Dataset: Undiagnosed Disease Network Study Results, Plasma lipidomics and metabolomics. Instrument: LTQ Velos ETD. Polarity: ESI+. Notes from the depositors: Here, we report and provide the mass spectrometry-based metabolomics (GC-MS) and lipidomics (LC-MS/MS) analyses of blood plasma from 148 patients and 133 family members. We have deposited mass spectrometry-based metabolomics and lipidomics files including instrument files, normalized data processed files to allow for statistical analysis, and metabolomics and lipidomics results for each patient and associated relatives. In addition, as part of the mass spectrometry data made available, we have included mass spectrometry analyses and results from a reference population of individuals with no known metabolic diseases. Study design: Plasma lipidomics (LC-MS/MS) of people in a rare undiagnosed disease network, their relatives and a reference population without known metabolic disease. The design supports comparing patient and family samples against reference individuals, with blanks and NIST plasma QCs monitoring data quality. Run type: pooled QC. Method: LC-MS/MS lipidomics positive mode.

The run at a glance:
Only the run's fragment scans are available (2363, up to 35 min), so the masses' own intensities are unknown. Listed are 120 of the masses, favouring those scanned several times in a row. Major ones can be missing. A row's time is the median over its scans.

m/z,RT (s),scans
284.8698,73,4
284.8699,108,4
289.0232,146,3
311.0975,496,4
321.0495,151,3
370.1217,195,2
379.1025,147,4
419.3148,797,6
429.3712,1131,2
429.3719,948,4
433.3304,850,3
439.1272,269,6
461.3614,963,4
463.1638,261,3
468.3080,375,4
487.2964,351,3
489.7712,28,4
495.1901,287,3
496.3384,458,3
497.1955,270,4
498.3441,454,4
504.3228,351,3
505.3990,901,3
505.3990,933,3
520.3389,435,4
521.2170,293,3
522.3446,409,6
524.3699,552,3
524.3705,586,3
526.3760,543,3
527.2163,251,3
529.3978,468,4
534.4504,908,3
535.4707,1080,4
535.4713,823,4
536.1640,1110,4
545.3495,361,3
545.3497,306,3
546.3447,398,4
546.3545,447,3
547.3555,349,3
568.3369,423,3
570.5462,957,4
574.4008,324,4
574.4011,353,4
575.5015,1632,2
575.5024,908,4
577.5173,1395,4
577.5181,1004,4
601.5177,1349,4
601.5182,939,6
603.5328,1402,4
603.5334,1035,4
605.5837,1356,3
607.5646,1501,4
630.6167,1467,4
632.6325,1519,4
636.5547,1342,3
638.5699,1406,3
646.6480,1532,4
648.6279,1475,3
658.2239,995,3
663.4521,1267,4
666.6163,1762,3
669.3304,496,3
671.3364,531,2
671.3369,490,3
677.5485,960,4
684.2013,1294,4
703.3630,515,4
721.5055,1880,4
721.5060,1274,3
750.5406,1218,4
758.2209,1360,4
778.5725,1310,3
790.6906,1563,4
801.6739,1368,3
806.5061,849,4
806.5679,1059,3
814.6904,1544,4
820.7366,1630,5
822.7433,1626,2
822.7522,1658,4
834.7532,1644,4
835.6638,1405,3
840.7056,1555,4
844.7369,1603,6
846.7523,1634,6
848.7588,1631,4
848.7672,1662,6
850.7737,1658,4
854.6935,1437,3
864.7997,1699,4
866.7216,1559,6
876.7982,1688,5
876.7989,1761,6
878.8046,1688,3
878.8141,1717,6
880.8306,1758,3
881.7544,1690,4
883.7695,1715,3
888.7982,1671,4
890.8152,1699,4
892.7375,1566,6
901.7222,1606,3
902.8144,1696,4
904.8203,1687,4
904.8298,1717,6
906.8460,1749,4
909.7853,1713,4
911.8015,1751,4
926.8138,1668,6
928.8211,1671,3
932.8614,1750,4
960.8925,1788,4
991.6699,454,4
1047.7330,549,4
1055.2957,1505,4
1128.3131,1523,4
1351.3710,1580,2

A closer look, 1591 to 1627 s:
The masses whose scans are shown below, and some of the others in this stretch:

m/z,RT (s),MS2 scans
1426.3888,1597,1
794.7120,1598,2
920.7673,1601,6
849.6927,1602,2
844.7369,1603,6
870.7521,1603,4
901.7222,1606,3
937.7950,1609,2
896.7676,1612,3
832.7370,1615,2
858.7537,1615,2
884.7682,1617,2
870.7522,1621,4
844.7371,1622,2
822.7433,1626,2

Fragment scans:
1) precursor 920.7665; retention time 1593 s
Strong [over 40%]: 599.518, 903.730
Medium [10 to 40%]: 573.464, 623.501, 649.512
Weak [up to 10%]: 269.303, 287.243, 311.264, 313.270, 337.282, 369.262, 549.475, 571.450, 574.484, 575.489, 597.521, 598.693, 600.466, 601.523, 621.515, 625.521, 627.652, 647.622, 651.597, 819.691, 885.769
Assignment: Tentative composition C59H102NO6+. This scan alone may not settle the call. (p = 0.89).
Peak assignments:
- 573.464 C40H61O2+
- 597.521 C40H69O3+
- 599.518 C43H67O+
- 623.501 C41H67O4+
- 625.521 C41H69O4+

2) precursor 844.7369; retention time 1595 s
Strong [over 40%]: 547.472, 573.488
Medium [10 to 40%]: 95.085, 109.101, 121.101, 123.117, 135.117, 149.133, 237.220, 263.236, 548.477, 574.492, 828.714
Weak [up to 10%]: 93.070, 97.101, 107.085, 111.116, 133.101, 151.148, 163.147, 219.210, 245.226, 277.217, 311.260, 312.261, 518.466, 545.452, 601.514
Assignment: triacylglycerol; TG 50:4; C53H94O6; [M+NH4]+.
Peak assignments:
- 93.070 C7H9+
- 95.085 C7H11+
- 97.101 C7H13+
- 107.085 C8H11+
- 109.101 C8H13+
- 111.116 C8H15+
- 121.101 C9H13+
- 123.117 C9H15+
- 133.101 C10H13+
- 135.117 C10H15+
- 149.133 C11H17+
- 163.147 C12H19+
- 219.210 C16H27+
- 237.220 C16H29O+
- 245.226 C18H29+
- 263.236 C18H31O+
- 547.472 C35H63O4+
- 573.488 C37H65O4+

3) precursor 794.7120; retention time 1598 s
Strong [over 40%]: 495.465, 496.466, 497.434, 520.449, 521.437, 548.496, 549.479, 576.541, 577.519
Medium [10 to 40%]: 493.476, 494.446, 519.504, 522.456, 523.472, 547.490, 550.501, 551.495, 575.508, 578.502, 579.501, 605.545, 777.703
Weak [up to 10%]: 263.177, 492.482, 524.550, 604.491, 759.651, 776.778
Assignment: Tentative composition C49H94NO6+. What was isolated is the M+2 isotope of that ion.

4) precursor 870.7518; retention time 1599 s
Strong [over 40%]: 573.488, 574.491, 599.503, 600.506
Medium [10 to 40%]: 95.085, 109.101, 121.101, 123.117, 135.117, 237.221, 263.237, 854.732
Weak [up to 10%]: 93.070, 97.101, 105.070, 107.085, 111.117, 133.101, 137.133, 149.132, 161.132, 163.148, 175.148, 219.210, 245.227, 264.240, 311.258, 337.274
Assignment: triacylglycerol; TG 52:5; C55H96O6; [M+NH4]+.
Peak assignments:
- 93.070 C7H9+
- 95.085 C7H11+
- 97.101 C7H13+
- 105.070 C8H9+
- 107.085 C8H11+
- 109.101 C8H13+
- 111.117 C8H15+
- 121.101 C9H13+
- 123.117 C9H15+
- 133.101 C10H13+
- 135.117 C10H15+
- 137.133 C10H17+
- 149.132 C11H17+
- 161.132 C12H17+
- 163.148 C12H19+
- 175.148 C13H19+
- 219.210 C16H27+
- 237.221 C16H29O+
- 245.227 C18H29+
- 263.237 C18H31O+
- 311.258 C19H35O3+
- 337.274 C21H37O3+
- 573.488 C37H65O4+
- 599.503 C39H67O4+
- 854.732 C55H98O6+•

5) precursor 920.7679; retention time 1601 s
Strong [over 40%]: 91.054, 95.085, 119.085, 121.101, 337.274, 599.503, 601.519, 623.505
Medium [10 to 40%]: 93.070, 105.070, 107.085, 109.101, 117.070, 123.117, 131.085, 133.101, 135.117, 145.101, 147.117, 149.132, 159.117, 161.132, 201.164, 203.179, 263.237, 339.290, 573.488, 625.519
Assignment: triacylglycerol; TG 56:8; C59H98O6; [M+NH4]+. Sum composition; the individual chains are not resolved.
Peak assignments:
- 91.054 C7H7+
- 93.070 C7H9+
- 95.085 C7H11+
- 105.070 C8H9+
- 107.085 C8H11+
- 109.101 C8H13+
- 117.070 C9H9+
- 119.085 C9H11+
- 121.101 C9H13+
- 123.117 C9H15+
- 131.085 C10H11+
- 133.101 C10H13+
- 135.117 C10H15+
- 145.101 C11H13+
- 147.117 C11H15+
- 149.132 C11H17+
- 159.117 C12H15+
- 161.132 C12H17+
- 201.164 C15H21+
- 203.179 C15H23+
- 263.237 C18H31O+
- 337.274 C21H37O3+
- 339.290 C21H39O3+
- 573.488 C37H65O4+
- 599.503 C39H67O4+
- 601.519 C39H69O4+
- 623.505 C41H67O4+
- 625.519 C41H69O4+

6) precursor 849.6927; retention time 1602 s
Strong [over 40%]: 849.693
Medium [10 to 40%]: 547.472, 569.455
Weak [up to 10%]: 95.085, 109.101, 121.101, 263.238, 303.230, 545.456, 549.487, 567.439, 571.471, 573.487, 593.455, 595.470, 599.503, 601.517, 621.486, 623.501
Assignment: Appears at about the same time as scan 2, and together they fit one molecule, C53H94O6, as [M+NH4]+ there and [M+Na]+ here. That would make the ion C53H94NaO6+.
Peak assignments:
- 95.085 C7H11+
- 109.101 C8H13+
- 121.101 C9H13+
- 263.238 C18H31O+
- 303.230 C18H32NaO2+
- 547.472 C35H63O4+
- 593.455 C37H62NaO4+
- 599.503 C39H67O4+
- 621.486 C39H66NaO4+
- 849.693 C53H94NaO6+ (precursor)

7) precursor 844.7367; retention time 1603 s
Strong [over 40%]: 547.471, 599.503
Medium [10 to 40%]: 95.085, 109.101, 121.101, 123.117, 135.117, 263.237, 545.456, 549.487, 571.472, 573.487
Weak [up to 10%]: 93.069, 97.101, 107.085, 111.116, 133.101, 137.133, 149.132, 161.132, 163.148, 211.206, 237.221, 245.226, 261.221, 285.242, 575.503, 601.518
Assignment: triacylglycerol; TG 50:4; C53H94O6; [M+NH4]+.
Peak assignments:
- 93.069 C7H9+
- 95.085 C7H11+
- 97.101 C7H13+
- 107.085 C8H11+
- 109.101 C8H13+
- 121.101 C9H13+
- 123.117 C9H15+
- 133.101 C10H13+
- 135.117 C10H15+
- 137.133 C10H17+
- 149.132 C11H17+
- 161.132 C12H17+
- 163.148 C12H19+
- 211.206 C14H27O+
- 237.221 C16H29O+
- 245.226 C18H29+
- 261.221 C18H29O+
- 263.237 C18H31O+
- 545.456 C35H61O4+
- 547.471 C35H63O4+
- 549.487 C35H65O4+
- 571.472 C37H63O4+
- 573.487 C37H65O4+
- 575.503 C37H67O4+
- 599.503 C39H67O4+
- 601.518 C39H69O4+

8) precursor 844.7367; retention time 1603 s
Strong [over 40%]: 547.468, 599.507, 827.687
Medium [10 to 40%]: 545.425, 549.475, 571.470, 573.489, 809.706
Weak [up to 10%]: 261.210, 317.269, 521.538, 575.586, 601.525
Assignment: Ion formula C53H98NO6+; adduct and structure open.

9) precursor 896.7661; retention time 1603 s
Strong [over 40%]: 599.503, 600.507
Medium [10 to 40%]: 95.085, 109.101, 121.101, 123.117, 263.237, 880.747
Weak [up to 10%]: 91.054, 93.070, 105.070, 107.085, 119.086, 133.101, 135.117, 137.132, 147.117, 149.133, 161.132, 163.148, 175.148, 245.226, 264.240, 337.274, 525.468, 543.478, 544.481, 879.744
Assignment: Level 3: TG 54:6 | C57H98O6 | [M+NH4]+.
Peak assignments:
- 91.054 C7H7+
- 93.070 C7H9+
- 95.085 C7H11+
- 105.070 C8H9+
- 107.085 C8H11+
- 109.101 C8H13+
- 119.086 C9H11+
- 121.101 C9H13+
- 123.117 C9H15+
- 133.101 C10H13+
- 135.117 C10H15+
- 137.132 C10H17+
- 147.117 C11H15+
- 149.133 C11H17+
- 161.132 C12H17+
- 163.148 C12H19+
- 175.148 C13H19+
- 245.226 C18H29+
- 263.237 C18H31O+
- 337.274 C21H37O3+
- 543.478 C36H63O3+
- 599.503 C39H67O4+
- 879.744 C57H99O6+ (loss of NH3)
- 880.747 C57H100O6+•

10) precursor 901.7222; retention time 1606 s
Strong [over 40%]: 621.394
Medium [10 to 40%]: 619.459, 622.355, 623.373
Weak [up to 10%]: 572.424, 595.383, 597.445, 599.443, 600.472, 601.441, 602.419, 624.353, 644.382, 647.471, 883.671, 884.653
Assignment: Ion formula C57H98NaO6+; adduct and structure open. This scan alone may not settle the call. Some main peaks are unassigned, so the spectrum may be mixed.

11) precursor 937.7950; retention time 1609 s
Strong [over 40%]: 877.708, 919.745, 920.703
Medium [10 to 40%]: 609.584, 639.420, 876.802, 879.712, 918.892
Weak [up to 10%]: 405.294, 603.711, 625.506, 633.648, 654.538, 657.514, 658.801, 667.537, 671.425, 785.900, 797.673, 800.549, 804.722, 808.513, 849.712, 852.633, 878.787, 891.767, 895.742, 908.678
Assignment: Tentative composition C59H105N2O6+. Another ion of the same compound would help confirm this.

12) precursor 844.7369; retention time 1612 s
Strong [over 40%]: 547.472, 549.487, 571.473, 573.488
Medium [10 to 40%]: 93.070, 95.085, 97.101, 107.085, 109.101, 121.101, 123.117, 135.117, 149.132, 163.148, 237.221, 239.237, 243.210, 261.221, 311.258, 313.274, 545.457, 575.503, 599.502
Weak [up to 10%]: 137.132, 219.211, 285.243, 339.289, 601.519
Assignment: Level 3: TG 50:4 | C53H94O6 | [M+NH4]+.
Peak assignments:
- 93.070 C7H9+
- 95.085 C7H11+
- 97.101 C7H13+
- 107.085 C8H11+
- 109.101 C8H13+
- 121.101 C9H13+
- 123.117 C9H15+
- 135.117 C10H15+
- 137.132 C10H17+
- 149.132 C11H17+
- 163.148 C12H19+
- 219.211 C16H27+
- 237.221 C16H29O+
- 239.237 C16H31O+
- 243.210 C18H27+
- 261.221 C18H29O+
- 285.243 C17H33O3+
- 311.258 C19H35O3+
- 313.274 C19H37O3+
- 339.289 C21H39O3+
- 545.457 C35H61O4+
- 547.472 C35H63O4+
- 549.487 C35H65O4+
- 571.473 C37H63O4+
- 573.488 C37H65O4+
- 575.503 C37H67O4+
- 599.502 C39H67O4+
- 601.519 C39H69O4+

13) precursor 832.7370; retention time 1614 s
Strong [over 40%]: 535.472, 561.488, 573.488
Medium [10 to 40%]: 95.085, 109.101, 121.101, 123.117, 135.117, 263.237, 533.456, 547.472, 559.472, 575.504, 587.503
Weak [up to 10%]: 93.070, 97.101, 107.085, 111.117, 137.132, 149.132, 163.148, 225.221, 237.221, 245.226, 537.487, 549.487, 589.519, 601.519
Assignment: Level 3: TG 49:3 | C52H94O6 | [M+NH4]+.
Peak assignments:
- 93.070 C7H9+
- 95.085 C7H11+
- 97.101 C7H13+
- 107.085 C8H11+
- 109.101 C8H13+
- 111.117 C8H15+
- 121.101 C9H13+
- 123.117 C9H15+
- 135.117 C10H15+
- 137.132 C10H17+
- 149.132 C11H17+
- 163.148 C12H19+
- 225.221 C15H29O+
- 237.221 C16H29O+
- 245.226 C18H29+
- 263.237 C18H31O+
- 533.456 C34H61O4+
- 535.472 C34H63O4+
- 537.487 C34H65O4+
- 547.472 C35H63O4+
- 549.487 C35H65O4+
- 559.472 C36H63O4+
- 561.488 C36H65O4+
- 573.488 C37H65O4+
- 575.504 C37H67O4+
- 587.503 C38H67O4+
- 589.519 C38H69O4+
- 601.519 C39H69O4+

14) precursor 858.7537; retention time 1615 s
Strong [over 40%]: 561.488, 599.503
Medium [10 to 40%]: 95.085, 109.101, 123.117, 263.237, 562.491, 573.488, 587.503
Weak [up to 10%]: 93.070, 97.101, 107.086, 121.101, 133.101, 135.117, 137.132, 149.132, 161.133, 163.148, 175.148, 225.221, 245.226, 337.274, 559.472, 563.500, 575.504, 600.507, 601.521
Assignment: [M+NH4]+ of TG 51:4, C54H96O6 (rule-based lipid annotation).
Peak assignments:
- 93.070 C7H9+
- 95.085 C7H11+
- 97.101 C7H13+
- 109.101 C8H13+
- 121.101 C9H13+
- 123.117 C9H15+
- 133.101 C10H13+
- 135.117 C10H15+
- 137.132 C10H17+
- 149.132 C11H17+
- 161.133 C12H17+
- 163.148 C12H19+
- 225.221 C15H29O+
- 245.226 C18H29+
- 263.237 C18H31O+
- 559.472 C36H63O4+
- 561.488 C36H65O4+
- 573.488 C37H65O4+
- 587.503 C38H67O4+
- 599.503 C39H67O4+

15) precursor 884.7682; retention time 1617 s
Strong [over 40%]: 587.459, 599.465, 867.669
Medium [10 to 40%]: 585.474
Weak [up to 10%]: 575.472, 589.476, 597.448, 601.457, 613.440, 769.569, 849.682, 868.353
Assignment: Tentative composition C56H102NO6+.

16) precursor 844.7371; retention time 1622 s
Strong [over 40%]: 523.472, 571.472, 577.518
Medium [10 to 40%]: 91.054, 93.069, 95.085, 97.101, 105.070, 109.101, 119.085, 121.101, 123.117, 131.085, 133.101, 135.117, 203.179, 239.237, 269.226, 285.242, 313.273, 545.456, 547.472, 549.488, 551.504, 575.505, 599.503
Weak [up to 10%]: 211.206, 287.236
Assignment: Level 3: TG 50:4 | C53H94O6 | [M+NH4]+.
Peak assignments:
- 91.054 C7H7+
- 93.069 C7H9+
- 95.085 C7H11+
- 97.101 C7H13+
- 105.070 C8H9+
- 109.101 C8H13+
- 119.085 C9H11+
- 121.101 C9H13+
- 123.117 C9H15+
- 131.085 C10H11+
- 133.101 C10H13+
- 135.117 C10H15+
- 203.179 C15H23+
- 211.206 C14H27O+
- 239.237 C16H31O+
- 269.226 C20H29+
- 285.242 C17H33O3+
- 287.236 C20H31O+
- 313.273 C19H37O3+
- 523.472 C33H63O4+
- 545.456 C35H61O4+
- 547.472 C35H63O4+
- 549.488 C35H65O4+
- 551.504 C35H67O4+
- 571.472 C37H63O4+
- 575.505 C37H67O4+
- 577.518 C37H69O4+
- 599.503 C39H67O4+

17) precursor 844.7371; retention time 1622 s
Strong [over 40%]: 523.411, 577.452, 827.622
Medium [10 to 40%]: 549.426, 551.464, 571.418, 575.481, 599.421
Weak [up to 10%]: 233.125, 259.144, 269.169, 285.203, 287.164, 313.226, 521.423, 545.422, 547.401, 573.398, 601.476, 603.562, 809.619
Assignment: Tentative composition C53H98NO6+. Some main peaks are unassigned, so the spectrum may be mixed.

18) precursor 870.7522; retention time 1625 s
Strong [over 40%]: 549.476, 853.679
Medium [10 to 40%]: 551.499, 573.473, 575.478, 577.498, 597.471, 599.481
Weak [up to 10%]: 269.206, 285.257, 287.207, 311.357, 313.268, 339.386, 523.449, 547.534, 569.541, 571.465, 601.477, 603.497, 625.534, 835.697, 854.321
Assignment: Ion formula C55H100NO6+; adduct and structure open.

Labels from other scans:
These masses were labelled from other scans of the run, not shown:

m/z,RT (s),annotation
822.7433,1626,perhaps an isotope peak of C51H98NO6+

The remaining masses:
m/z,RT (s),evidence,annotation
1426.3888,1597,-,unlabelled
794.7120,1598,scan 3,perhaps an isotope peak of C49H94NO6+
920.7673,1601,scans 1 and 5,"TG 56:8, C59H98O6 [M+NH4]+"
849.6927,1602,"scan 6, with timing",probably [M+Na]+ of the molecule that gives 844.7369 (TG 50:4)
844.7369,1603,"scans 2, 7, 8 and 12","TG 50:4, C53H94O6 [M+NH4]+"
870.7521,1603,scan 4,"TG 52:5, C55H96O6 [M+NH4]+"
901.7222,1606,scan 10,probably C57H98NaO6+ (the spectrum may be mixed)
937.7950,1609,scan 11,tentatively C59H105N2O6+
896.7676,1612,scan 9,"TG 54:6, C57H98O6 [M+NH4]+"
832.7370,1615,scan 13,"TG 49:3, C52H94O6 [M+NH4]+"
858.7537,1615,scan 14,"TG 51:4, C54H96O6 [M+NH4]+"
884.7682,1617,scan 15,tentatively C56H102NO6+
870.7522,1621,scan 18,probably C55H100NO6+
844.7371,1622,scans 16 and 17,"TG 50:4, C53H94O6 [M+NH4]+"

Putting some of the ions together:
- At 1603 s, 2 masses probably come from one molecule, TG 50:4 (C53H94O6): 844.7369 [M+NH4]+ and 849.6927 [M+Na]+.